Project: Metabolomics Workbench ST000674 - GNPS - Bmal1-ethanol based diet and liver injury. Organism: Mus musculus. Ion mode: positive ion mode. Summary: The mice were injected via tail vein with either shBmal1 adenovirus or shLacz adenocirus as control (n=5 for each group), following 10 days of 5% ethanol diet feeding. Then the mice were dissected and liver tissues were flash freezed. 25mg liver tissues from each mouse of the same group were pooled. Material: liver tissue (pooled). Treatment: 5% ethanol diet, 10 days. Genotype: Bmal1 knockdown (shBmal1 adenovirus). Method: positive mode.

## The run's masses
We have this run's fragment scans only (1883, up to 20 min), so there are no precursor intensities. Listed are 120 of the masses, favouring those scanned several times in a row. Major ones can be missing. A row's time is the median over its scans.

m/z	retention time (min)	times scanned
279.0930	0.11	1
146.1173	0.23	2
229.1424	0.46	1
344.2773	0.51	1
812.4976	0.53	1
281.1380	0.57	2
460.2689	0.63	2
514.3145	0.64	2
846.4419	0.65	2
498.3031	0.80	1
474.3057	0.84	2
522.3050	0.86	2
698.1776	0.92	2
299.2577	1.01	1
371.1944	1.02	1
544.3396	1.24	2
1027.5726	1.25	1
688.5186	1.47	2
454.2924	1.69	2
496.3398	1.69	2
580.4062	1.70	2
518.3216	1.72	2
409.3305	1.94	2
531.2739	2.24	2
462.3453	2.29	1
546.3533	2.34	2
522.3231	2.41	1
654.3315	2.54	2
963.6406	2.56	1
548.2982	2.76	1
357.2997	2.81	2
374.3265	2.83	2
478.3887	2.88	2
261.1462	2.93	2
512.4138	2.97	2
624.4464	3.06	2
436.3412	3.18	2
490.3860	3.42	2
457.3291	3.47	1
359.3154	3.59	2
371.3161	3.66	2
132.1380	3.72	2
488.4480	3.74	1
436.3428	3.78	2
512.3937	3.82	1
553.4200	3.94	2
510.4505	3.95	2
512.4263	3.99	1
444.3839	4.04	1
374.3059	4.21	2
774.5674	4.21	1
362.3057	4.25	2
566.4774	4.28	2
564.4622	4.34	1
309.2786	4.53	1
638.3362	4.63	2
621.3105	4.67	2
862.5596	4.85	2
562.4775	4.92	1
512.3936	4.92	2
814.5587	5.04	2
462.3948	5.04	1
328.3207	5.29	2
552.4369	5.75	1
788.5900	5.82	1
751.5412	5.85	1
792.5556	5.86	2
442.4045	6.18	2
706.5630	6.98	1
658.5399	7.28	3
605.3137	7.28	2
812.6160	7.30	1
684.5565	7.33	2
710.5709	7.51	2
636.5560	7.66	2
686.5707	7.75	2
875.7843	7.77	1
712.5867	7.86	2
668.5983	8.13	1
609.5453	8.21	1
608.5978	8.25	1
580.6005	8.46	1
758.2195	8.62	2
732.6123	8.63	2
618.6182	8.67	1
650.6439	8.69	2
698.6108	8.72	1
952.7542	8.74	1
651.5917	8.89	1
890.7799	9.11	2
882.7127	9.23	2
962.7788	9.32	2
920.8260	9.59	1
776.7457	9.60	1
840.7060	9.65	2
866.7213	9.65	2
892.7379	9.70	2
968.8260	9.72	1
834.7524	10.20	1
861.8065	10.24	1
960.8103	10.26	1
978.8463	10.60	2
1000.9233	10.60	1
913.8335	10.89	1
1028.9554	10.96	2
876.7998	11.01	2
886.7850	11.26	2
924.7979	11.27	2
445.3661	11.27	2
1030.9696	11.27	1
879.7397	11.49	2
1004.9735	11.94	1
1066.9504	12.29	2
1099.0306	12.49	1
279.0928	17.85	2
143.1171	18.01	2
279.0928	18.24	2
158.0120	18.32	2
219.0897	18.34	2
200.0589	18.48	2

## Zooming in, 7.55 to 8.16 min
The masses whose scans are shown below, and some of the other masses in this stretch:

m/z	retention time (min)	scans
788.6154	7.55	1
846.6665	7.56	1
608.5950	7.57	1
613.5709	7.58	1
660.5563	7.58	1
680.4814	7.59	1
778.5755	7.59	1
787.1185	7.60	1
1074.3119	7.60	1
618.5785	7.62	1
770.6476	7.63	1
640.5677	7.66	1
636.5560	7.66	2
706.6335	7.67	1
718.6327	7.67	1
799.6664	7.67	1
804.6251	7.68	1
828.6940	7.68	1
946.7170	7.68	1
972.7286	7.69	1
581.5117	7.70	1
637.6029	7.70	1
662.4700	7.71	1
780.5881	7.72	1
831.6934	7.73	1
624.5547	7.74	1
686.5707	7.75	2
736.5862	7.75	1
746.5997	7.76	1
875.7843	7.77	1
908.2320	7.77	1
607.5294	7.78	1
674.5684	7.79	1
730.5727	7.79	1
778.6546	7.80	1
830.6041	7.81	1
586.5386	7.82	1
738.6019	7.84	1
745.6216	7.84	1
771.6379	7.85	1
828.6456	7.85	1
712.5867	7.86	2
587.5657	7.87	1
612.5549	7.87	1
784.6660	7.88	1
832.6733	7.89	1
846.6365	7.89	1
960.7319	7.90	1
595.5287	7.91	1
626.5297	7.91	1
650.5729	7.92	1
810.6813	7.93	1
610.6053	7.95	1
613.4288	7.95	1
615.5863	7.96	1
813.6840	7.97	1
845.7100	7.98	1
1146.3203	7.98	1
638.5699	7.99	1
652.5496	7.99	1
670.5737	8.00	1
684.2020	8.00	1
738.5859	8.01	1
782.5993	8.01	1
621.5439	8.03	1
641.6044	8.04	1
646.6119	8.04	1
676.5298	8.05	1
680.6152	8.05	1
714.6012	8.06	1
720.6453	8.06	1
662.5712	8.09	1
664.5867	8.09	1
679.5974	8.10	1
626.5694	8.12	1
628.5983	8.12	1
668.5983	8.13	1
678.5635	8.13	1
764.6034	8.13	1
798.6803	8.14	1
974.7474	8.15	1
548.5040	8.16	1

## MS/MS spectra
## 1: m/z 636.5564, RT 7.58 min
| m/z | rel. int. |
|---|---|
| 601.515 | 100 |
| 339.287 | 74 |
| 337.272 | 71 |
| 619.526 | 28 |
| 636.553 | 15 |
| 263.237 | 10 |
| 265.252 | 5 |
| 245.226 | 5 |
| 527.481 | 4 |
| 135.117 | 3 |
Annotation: [M+NH4]+ of DG 18:1_18:2, C39H70O5 (rule-based lipid annotation).
Fragment ions: 245.226 = C18H29+ | 263.237 = C18H31O+ | 265.252 = C18H33O+ | 337.272 = C21H37O3+ | 619.526 = C39H71O5+ (loss of NH3) | 636.553 = C39H74NO5+ precursor

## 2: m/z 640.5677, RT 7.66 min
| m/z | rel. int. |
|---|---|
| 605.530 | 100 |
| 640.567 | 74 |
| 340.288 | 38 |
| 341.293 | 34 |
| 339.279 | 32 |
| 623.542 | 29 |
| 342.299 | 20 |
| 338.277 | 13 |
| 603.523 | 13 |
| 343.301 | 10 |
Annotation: Losses from the precursor: NH3 to 623.542, H2O + NH3 to 605.530. No formula scored well. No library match.

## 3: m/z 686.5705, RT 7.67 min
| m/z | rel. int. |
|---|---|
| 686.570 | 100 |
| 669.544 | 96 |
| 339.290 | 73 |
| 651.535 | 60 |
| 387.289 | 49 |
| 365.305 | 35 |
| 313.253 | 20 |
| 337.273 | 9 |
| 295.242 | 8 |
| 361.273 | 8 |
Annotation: Lipid: DG 40:6 (C43H72O5, [M+NH4]+).
Fragment ions: 295.242 = C22H31+ | 313.253 = C22H33O+ | 337.273 = C21H37O3+ | 339.290 = C21H39O3+ | 361.273 = C23H37O3+ | 365.305 = C23H41O3+ | 387.289 = C25H39O3+ | 651.535 = C43H71O4+ (loss of H2O + NH3) | 669.544 = C43H73O5+ (loss of NH3) | 686.570 = C43H76NO5+ precursor

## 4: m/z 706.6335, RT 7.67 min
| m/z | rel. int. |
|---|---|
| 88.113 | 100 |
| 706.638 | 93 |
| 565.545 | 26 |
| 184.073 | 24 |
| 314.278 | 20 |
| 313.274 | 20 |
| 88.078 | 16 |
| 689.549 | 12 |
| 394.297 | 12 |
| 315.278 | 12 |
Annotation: Tentative formulas, best first: C44H84NO5+ 0.73. Under C44H84NO5+: fragment formulas: 394.297 C23H40NO4+, 313.274 C19H37O3+. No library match.

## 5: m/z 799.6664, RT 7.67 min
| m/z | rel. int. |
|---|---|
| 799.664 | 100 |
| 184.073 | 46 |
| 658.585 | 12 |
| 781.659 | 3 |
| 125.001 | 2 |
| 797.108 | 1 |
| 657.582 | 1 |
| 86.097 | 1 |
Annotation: sphingomyelin; SM 41:2;O2; C46H91N2O6P; [M+H]+.
Fragment ions: 184.073 = C5H15NO4P+ | 781.659 = C46H90N2O5P+ (loss of H2O) | 799.664 = C46H92N2O6P+ precursor

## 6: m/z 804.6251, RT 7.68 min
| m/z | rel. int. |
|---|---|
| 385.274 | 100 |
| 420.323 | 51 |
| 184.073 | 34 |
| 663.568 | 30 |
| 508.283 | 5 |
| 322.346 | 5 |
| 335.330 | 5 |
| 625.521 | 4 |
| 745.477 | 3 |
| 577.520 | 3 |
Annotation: The ion is C46H88NNaO6P+. Another ion of the same compound would help confirm this.
Fragment ions: 322.346 = C22H44N+

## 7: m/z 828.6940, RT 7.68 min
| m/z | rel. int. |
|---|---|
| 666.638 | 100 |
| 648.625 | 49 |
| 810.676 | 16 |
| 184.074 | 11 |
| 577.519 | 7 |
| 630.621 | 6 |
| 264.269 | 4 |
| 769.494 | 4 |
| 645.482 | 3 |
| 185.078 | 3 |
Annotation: C48H94NO9+; most likely C48H93NO9 as [M+H]+. No structure assigned.
Fragment ions: 264.269 = C18H34N+ | 577.519 = C37H69O4+ | 630.621 = C42H80NO2+ | 648.625 = C42H82NO3+ | 666.638 = C42H84NO4+

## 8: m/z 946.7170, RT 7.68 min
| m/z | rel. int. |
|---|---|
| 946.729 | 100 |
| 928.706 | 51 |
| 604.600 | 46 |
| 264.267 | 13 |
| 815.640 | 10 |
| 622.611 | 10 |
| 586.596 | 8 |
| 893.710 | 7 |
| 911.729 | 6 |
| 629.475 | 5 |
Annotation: C52H100NO13+; most likely C52H99NO13 as [M+H]+. No structure assigned.
Fragment ions: 264.267 = C18H34N+ | 604.600 = C40H78NO2+ | 622.611 = C40H80NO3+ | 815.640 = C50H87O8+ | 928.706 = C52H98NO12+ (loss of H2O) | 946.729 = C52H100NO13+ precursor

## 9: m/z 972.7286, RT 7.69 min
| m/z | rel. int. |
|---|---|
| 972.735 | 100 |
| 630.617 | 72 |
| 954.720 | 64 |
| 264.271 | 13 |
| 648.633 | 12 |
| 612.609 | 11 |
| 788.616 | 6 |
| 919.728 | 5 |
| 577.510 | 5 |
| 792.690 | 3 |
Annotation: C54H101NO13, [M+H]+: Hex2Cer 42:2;O2 or an isomer (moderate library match). Sum composition; the individual chains are not resolved.
Fragment ions: 612.609 = C42H78NO+ | 630.617 = C42H80NO2+ | 972.735 = C54H102NO13+ precursor

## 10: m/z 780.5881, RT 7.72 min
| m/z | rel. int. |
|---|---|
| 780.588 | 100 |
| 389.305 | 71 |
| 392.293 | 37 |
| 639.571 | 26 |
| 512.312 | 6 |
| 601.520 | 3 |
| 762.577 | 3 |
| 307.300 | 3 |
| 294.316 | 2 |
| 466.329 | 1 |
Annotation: Tentatively the lipid PE O-40:5 (C45H82NO7P, [M+H]+).
Fragment ions: 307.300 = C21H39O+ | 389.305 = C25H41O3+ | 512.312 = C27H47NO6P+ | 601.520 = C39H69O4+ | 639.571 = C43H75O3+ | 762.577 = C45H81NO6P+ (loss of H2O) | 780.588 = C45H83NO7P+ precursor

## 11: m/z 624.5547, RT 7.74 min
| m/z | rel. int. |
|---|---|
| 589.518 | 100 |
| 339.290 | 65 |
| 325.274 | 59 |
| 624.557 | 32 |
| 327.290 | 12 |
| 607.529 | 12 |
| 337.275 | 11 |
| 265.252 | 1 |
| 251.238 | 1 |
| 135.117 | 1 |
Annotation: diacylglycerol; DG 17:1_18:1; C38H70O5; [M+NH4]+. Double-bond positions are not determined.
Fragment ions: 325.274 = C20H37O3+ | 327.290 = C20H39O3+ | 337.275 = C21H37O3+ | 339.290 = C21H39O3+ | 589.518 = C38H69O4+ (loss of H2O + NH3) | 607.529 = C38H71O5+ (loss of NH3) | 624.557 = C38H74NO5+ precursor

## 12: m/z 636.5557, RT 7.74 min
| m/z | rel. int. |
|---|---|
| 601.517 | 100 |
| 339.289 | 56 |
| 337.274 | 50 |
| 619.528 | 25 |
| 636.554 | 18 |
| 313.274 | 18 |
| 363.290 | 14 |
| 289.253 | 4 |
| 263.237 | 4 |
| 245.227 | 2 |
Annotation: diacylglycerol; DG 18:1_18:2; C39H70O5; [M+NH4]+.
Fragment ions: 263.237 = C18H31O+ | 289.253 = C20H33O+ | 313.274 = C19H37O3+ | 337.274 = C21H37O3+ | 339.289 = C21H39O3+ | 363.290 = C23H39O3+ | 601.517 = C39H69O4+ (loss of H2O + NH3) | 619.528 = C39H71O5+ (loss of NH3) | 636.554 = C39H74NO5+ precursor

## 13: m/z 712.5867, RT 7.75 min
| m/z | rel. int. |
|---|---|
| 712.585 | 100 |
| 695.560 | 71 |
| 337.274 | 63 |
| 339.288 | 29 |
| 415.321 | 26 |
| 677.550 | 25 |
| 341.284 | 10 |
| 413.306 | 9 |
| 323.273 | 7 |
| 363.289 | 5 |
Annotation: DG 42:7, C45H74O5, [M+NH4]+; diacylglycerol by its class-specific fragments. Only the total of carbons and double bonds is known.
Fragment ions: 323.273 = C24H35+ | 337.274 = C21H37O3+ | 339.288 = C21H39O3+ | 341.284 = C24H37O+ | 363.289 = C23H39O3+ | 413.306 = C27H41O3+ | 415.321 = C27H43O3+ | 677.550 = C45H73O4+ (loss of H2O + NH3) | 695.560 = C45H75O5+ (loss of NH3) | 712.585 = C45H78NO5+ precursor

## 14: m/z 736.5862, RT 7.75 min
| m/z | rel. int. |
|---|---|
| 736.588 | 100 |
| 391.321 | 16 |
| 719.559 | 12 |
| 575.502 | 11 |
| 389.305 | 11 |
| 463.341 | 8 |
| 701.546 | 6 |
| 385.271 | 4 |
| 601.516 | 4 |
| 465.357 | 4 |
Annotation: diacylglycerol; DG 44:9; C47H74O5; [M+NH4]+. Only the total of carbons and double bonds is known.
Fragment ions: 389.305 = C25H41O3+ | 391.321 = C25H43O3+ | 463.341 = C28H47O5+ | 465.357 = C28H49O5+ | 575.502 = C37H67O4+ | 719.559 = C47H75O5+ (loss of NH3) | 736.588 = C47H78NO5+ precursor

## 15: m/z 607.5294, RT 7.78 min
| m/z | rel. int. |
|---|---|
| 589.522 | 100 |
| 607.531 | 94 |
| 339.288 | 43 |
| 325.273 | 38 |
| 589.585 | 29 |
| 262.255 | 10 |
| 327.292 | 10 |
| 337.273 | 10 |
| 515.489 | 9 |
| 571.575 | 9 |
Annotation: Comes out with scan 11, and together they fit one molecule, C38H70O5, as [M+NH4]+ there and [M+H]+ here. So this ion is probably C38H71O5+.
Fragment ions: 325.273 = C20H37O3+ | 337.273 = C21H37O3+ | 339.288 = C21H39O3+ | 589.522 = C38H69O4+ (loss of H2O) | 607.531 = C38H71O5+ precursor

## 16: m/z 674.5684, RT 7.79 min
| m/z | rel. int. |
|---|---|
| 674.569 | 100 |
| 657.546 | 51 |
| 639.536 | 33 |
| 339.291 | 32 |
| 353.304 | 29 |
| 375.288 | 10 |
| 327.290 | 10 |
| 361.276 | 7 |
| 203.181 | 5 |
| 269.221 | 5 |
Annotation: Level 3: DG 39:5 | C42H72O5 | [M+NH4]+.
Fragment ions: 327.290 = C20H39O3+ | 339.291 = C21H39O3+ | 353.304 = C22H41O3+ | 361.276 = C23H37O3+ | 375.288 = C24H39O3+ | 639.536 = C42H71O4+ (loss of H2O + NH3) | 657.546 = C42H73O5+ (loss of NH3) | 674.569 = C42H76NO5+ precursor

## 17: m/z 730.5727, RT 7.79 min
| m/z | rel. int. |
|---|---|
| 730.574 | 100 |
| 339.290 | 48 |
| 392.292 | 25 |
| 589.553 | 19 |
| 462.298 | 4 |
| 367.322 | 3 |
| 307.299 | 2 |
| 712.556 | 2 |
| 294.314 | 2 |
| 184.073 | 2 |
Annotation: Tentatively the lipid PE O-36:2 (C41H80NO7P, [M+H]+).
Fragment ions: 307.299 = C21H39O+ | 339.290 = C21H39O3+ | 367.322 = C23H43O3+ | 392.292 = C20H43NO4P+ | 462.298 = C23H45NO6P+ | 589.553 = C39H73O3+ | 730.574 = C41H81NO7P+ precursor

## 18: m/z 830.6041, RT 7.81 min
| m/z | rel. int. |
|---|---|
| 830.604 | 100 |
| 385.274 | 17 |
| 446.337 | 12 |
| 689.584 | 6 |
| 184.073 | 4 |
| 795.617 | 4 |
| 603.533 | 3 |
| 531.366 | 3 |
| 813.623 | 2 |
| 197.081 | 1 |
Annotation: Losses from the precursor: C2H8NO4P to 689.584. No formula scored well. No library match. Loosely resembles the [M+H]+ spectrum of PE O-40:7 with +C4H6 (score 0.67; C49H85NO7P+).

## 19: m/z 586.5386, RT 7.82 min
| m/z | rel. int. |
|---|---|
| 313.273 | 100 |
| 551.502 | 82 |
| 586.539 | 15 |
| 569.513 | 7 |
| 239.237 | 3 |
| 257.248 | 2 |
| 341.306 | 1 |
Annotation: diacylglycerol; DG 16:0_16:0; C35H68O5; [M+NH4]+. The spectrum gives chain length, not branching or attachment site.
Fragment ions: 313.273 = C19H37O3+ | 551.502 = C35H67O4+ (loss of H2O + NH3) | 569.513 = C35H69O5+ (loss of NH3) | 586.539 = C35H72NO5+ precursor

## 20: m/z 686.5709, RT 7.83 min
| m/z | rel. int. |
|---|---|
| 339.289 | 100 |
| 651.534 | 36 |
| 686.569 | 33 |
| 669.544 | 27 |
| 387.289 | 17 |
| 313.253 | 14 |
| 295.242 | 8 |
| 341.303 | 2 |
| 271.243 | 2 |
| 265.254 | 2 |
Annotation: Fragments are those of a diacylglycerol. Mass fits DG 18:1_22:5, C43H72O5, as [M+NH4]+.
Fragment ions: 295.242 = C22H31+ | 313.253 = C22H33O+ | 339.289 = C21H39O3+ | 387.289 = C25H39O3+ | 651.534 = C43H71O4+ (loss of H2O + NH3) | 669.544 = C43H73O5+ (loss of NH3) | 686.569 = C43H76NO5+ precursor

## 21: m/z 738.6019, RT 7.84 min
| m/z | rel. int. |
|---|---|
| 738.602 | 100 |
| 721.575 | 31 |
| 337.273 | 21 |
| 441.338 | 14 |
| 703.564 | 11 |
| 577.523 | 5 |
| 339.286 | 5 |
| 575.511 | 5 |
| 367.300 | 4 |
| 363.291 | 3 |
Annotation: Fragments are those of a diacylglycerol. Mass fits DG 18:2_26:6, C47H76O5, as [M+NH4]+.
Fragment ions: 337.273 = C21H37O3+ | 363.291 = C23H39O3+ | 367.300 = C26H39O+ | 441.338 = C29H45O3+ | 577.523 = C40H67NO+• | 703.564 = C47H75O4+ (loss of H2O + NH3) | 721.575 = C47H77O5+ (loss of NH3) | 738.602 = C47H80NO5+ precursor

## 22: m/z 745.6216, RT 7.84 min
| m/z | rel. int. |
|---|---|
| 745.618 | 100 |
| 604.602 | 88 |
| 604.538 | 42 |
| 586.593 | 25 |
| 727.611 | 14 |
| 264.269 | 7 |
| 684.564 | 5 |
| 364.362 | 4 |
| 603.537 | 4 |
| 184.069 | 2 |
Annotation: C42H86N2O6P+; most likely C42H85N2O6P as [M+H]+. No structure assigned.
Fragment ions: 264.269 = C18H34N+ | 586.593 = C40H76NO+ | 604.602 = C40H78NO2+ | 727.611 = C42H84N2O5P+ (loss of H2O) | 745.618 = C42H86N2O6P+ precursor

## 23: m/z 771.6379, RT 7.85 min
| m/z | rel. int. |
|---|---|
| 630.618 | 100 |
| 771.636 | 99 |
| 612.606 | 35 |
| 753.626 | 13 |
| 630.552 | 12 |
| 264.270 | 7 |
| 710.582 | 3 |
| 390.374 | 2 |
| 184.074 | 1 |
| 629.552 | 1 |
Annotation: C44H88N2O6P+; most likely C44H87N2O6P as [M+H]+. No structure assigned.
Fragment ions: 630.618 = C42H80NO2+ | 753.626 = C44H86N2O5P+ (loss of H2O) | 771.636 = C44H88N2O6P+ precursor

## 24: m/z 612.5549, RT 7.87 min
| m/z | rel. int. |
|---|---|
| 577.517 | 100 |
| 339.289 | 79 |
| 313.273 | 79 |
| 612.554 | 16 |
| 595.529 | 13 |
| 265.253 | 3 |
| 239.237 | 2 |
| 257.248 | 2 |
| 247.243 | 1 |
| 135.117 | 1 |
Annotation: The fragments point to diacylglycerol: DG 16:0_18:1, C37H70O5, [M+NH4]+.
Fragment ions: 313.273 = C19H37O3+ | 339.289 = C21H39O3+ | 577.517 = C37H69O4+ (loss of H2O + NH3) | 595.529 = C37H71O5+ (loss of NH3) | 612.554 = C37H74NO5+ precursor

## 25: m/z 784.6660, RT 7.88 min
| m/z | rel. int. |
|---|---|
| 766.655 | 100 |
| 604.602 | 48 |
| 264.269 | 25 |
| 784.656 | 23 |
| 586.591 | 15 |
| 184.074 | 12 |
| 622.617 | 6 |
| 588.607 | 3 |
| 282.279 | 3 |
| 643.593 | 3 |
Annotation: C46H90NO8+; most likely C46H89NO8 as [M+H]+. No structure assigned.
Fragment ions: 264.269 = C18H34N+ | 586.591 = C40H76NO+ | 604.602 = C40H78NO2+ | 622.617 = C40H80NO3+ | 766.655 = C46H88NO7+ (loss of H2O)

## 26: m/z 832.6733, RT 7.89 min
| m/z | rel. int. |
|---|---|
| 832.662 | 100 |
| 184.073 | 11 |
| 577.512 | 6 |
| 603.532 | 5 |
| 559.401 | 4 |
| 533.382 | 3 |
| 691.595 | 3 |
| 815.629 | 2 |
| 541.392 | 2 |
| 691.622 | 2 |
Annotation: Level 3: PC 39:0 | C47H94NO8P | [M+H]+.
Fragment ions: 184.073 = C5H15NO4P+ | 691.622 = C44H83O5+

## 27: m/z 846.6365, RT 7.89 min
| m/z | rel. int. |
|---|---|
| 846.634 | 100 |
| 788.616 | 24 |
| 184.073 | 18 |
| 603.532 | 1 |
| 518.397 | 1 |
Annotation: Tentative composition C50H89NO7P+. A better scan would help confirm this.

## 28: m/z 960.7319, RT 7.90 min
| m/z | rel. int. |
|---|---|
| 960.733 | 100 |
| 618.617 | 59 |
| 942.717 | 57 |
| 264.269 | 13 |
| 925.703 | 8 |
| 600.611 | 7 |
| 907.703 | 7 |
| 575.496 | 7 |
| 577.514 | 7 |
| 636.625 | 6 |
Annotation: No formula scored well. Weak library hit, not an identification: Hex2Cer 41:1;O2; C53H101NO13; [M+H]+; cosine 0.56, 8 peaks.

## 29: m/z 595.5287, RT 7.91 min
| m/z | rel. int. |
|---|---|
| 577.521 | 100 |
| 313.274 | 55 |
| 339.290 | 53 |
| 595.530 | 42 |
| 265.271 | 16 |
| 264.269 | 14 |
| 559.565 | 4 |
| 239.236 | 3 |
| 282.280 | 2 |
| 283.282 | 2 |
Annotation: Appears at about the same time as scan 24, and the two masses fit one molecule, C37H70O5, as [M+NH4]+ there and [M+H]+ here. That would make the ion C37H71O5+.
Fragment ions: 313.274 = C19H37O3+ | 339.290 = C21H39O3+ | 577.521 = C37H69O4+ (loss of H2O) | 595.530 = C37H71O5+ precursor

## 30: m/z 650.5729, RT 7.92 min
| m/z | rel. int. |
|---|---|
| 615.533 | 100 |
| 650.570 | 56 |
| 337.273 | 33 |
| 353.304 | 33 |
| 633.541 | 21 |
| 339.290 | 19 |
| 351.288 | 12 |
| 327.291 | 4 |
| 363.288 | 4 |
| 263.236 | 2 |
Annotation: Fragments are those of a diacylglycerol. Mass fits DG 37:3, C40H72O5, as [M+NH4]+.
Fragment ions: 327.291 = C20H39O3+ | 337.273 = C21H37O3+ | 339.290 = C21H39O3+ | 351.288 = C22H39O3+ | 353.304 = C22H41O3+ | 615.533 = C40H71O4+ (loss of H2O + NH3) | 650.570 = C40H76NO5+ precursor

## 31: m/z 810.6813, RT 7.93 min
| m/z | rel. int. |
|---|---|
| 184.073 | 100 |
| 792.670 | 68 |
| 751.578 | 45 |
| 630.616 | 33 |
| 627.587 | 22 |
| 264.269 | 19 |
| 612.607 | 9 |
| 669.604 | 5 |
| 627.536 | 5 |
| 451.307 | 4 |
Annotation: Losses from the precursor: H2O to 792.670, C6H12O6 to 630.616. No formula scored well. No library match.

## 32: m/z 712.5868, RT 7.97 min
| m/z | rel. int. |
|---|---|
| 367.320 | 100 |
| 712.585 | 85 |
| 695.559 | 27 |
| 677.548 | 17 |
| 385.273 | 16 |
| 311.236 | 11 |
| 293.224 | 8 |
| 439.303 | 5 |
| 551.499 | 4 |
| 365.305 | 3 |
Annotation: DG 20:1_22:6, C45H74O5, [M+NH4]+; diacylglycerol by its class-specific fragments.
Fragment ions: 311.236 = C22H31O+ | 367.320 = C23H43O3+ | 385.273 = C25H37O3+ | 677.548 = C45H73O4+ (loss of H2O + NH3) | 695.559 = C45H75O5+ (loss of NH3) | 712.585 = C45H78NO5+ precursor

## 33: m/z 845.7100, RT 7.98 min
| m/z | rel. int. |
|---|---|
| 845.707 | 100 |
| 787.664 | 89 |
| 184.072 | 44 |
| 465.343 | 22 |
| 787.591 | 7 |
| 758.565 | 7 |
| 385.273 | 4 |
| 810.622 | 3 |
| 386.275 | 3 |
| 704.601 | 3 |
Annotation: Tentative composition C48H98N2O7P+.

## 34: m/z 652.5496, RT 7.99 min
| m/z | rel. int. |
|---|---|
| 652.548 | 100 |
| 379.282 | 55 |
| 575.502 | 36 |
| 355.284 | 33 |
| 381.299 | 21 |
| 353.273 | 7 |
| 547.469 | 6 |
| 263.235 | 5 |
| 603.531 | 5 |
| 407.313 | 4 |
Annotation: Tentative composition C39H74NO6+.
Fragment ions: 353.273 = C24H35NO+• | 355.284 = C21H39O4+ | 379.282 = C23H39O4+ | 381.299 = C23H41O4+ | 575.502 = C37H67O4+ (loss of C2H7NO2) | 652.548 = C39H74NO6+ precursor

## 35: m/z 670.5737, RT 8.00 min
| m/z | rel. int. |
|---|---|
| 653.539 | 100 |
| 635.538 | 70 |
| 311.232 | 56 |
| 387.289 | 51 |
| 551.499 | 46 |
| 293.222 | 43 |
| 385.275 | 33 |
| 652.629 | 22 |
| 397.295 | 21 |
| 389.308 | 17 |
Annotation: Tentative composition C43H76NO4+. A better scan would help confirm this.

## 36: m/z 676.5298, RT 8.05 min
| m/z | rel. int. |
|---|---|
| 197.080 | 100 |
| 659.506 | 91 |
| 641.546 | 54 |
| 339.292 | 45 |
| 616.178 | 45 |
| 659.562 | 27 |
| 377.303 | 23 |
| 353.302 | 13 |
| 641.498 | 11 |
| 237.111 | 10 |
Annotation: Losses from the precursor: NH3 to 659.506. No formula scored well. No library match.

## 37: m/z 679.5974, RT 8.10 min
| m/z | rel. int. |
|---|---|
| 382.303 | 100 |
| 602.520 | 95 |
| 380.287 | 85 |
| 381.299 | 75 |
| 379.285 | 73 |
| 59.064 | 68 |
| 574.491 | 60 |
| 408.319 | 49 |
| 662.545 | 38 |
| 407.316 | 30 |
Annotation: The ion is C41H79N2O5+. Another ion of the same compound would help confirm this.

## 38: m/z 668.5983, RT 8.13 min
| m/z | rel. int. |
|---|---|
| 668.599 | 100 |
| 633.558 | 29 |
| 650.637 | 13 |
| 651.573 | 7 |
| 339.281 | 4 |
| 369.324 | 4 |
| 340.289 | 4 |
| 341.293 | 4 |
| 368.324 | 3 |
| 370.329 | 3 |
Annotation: Tentatively the lipid Cer 42:3;O2 (C42H79NO3, [M+Na]+). Another ion of the same compound would help confirm this.

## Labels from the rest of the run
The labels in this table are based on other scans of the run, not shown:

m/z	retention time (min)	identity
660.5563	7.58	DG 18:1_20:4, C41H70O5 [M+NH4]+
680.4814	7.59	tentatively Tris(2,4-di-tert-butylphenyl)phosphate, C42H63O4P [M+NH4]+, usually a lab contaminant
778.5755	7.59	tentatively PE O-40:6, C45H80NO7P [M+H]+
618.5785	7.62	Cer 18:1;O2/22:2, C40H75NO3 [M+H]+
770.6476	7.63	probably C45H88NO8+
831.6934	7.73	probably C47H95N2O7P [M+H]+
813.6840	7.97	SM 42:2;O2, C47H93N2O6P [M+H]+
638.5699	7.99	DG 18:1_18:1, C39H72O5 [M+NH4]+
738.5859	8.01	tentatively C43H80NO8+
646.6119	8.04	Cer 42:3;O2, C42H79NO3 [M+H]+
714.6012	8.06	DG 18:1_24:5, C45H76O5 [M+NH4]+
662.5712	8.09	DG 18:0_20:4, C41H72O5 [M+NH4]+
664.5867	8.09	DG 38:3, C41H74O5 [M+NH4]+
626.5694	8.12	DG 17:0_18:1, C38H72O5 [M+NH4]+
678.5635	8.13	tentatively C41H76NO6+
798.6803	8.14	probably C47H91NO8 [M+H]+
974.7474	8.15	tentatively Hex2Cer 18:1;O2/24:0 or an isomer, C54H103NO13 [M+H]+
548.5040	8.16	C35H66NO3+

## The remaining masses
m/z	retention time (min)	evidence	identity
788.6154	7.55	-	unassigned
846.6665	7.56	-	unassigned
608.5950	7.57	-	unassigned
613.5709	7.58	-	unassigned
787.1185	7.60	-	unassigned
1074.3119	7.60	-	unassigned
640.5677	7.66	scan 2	unassigned
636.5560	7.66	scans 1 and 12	DG 18:1_18:2, C39H70O5 [M+NH4]+
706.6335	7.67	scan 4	unassigned
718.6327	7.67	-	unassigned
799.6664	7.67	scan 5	SM 41:2;O2, C46H91N2O6P [M+H]+
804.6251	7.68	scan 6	probably C46H88NNaO6P+
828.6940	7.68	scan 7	probably C48H93NO9 [M+H]+
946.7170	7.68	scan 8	probably C52H99NO13 [M+H]+
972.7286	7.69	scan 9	tentatively Hex2Cer 42:2;O2 or an isomer, C54H101NO13 [M+H]+
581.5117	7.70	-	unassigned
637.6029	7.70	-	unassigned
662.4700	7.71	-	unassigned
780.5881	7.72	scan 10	tentatively PE O-40:5, C45H82NO7P [M+H]+
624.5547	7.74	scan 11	DG 17:1_18:1, C38H70O5 [M+NH4]+
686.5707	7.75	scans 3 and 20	DG 40:6, C43H72O5 [M+NH4]+
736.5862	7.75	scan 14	DG 44:9, C47H74O5 [M+NH4]+
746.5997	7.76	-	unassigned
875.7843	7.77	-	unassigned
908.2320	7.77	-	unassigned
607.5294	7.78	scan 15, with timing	probably [M+H]+ of the molecule that gives 624.5547 (DG 17:1_18:1)
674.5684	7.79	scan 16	DG 39:5, C42H72O5 [M+NH4]+
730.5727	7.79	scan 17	tentatively PE O-36:2, C41H80NO7P [M+H]+
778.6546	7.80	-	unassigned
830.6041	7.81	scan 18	unassigned
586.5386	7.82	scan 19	DG 16:0_16:0, C35H68O5 [M+NH4]+
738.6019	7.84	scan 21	DG 18:2_26:6, C47H76O5 [M+NH4]+
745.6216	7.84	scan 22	probably C42H85N2O6P [M+H]+
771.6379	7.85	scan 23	probably C44H87N2O6P [M+H]+
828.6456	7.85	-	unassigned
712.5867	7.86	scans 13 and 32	DG 42:7, C45H74O5 [M+NH4]+
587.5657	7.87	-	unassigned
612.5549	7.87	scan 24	DG 16:0_18:1, C37H70O5 [M+NH4]+
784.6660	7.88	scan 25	probably C46H89NO8 [M+H]+
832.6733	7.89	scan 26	PC 39:0, C47H94NO8P [M+H]+
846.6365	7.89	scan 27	tentatively C50H89NO7P+
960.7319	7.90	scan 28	unassigned
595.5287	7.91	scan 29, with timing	probably [M+H]+ of the molecule that gives 612.5549 (DG 16:0_18:1)
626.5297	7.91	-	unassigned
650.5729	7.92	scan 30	DG 37:3, C40H72O5 [M+NH4]+
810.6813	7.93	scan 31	unassigned
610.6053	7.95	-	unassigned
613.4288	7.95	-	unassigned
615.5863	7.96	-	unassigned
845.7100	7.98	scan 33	tentatively C48H98N2O7P+
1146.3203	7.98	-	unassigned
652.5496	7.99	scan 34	tentatively C39H74NO6+
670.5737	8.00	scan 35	tentatively C43H76NO4+
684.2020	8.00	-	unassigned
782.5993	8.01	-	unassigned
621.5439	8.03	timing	probably [M+H]+ of the molecule that gives 638.5699 (DG 18:1_18:1)
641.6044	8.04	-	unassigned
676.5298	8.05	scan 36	unassigned
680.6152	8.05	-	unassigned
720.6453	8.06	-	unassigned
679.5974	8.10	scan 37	probably C41H79N2O5+
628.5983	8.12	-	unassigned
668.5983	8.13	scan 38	tentatively Cer 42:3;O2, C42H79NO3 [M+Na]+
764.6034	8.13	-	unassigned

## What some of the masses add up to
- At 7.74 min, 2 masses probably come from one molecule, DG 17:1_18:1 (C38H70O5): 624.5547 [M+NH4]+ and 607.5294 [M+H]+.
- At 7.87 min, 2 masses probably come from one molecule, DG 16:0_18:1 (C37H70O5): 612.5549 [M+NH4]+ and 595.5287 [M+H]+.
- At 7.99 min, 2 masses probably come from one molecule, DG 18:1_18:1 (C39H72O5): 638.5699 [M+NH4]+ and 621.5439 [M+H]+.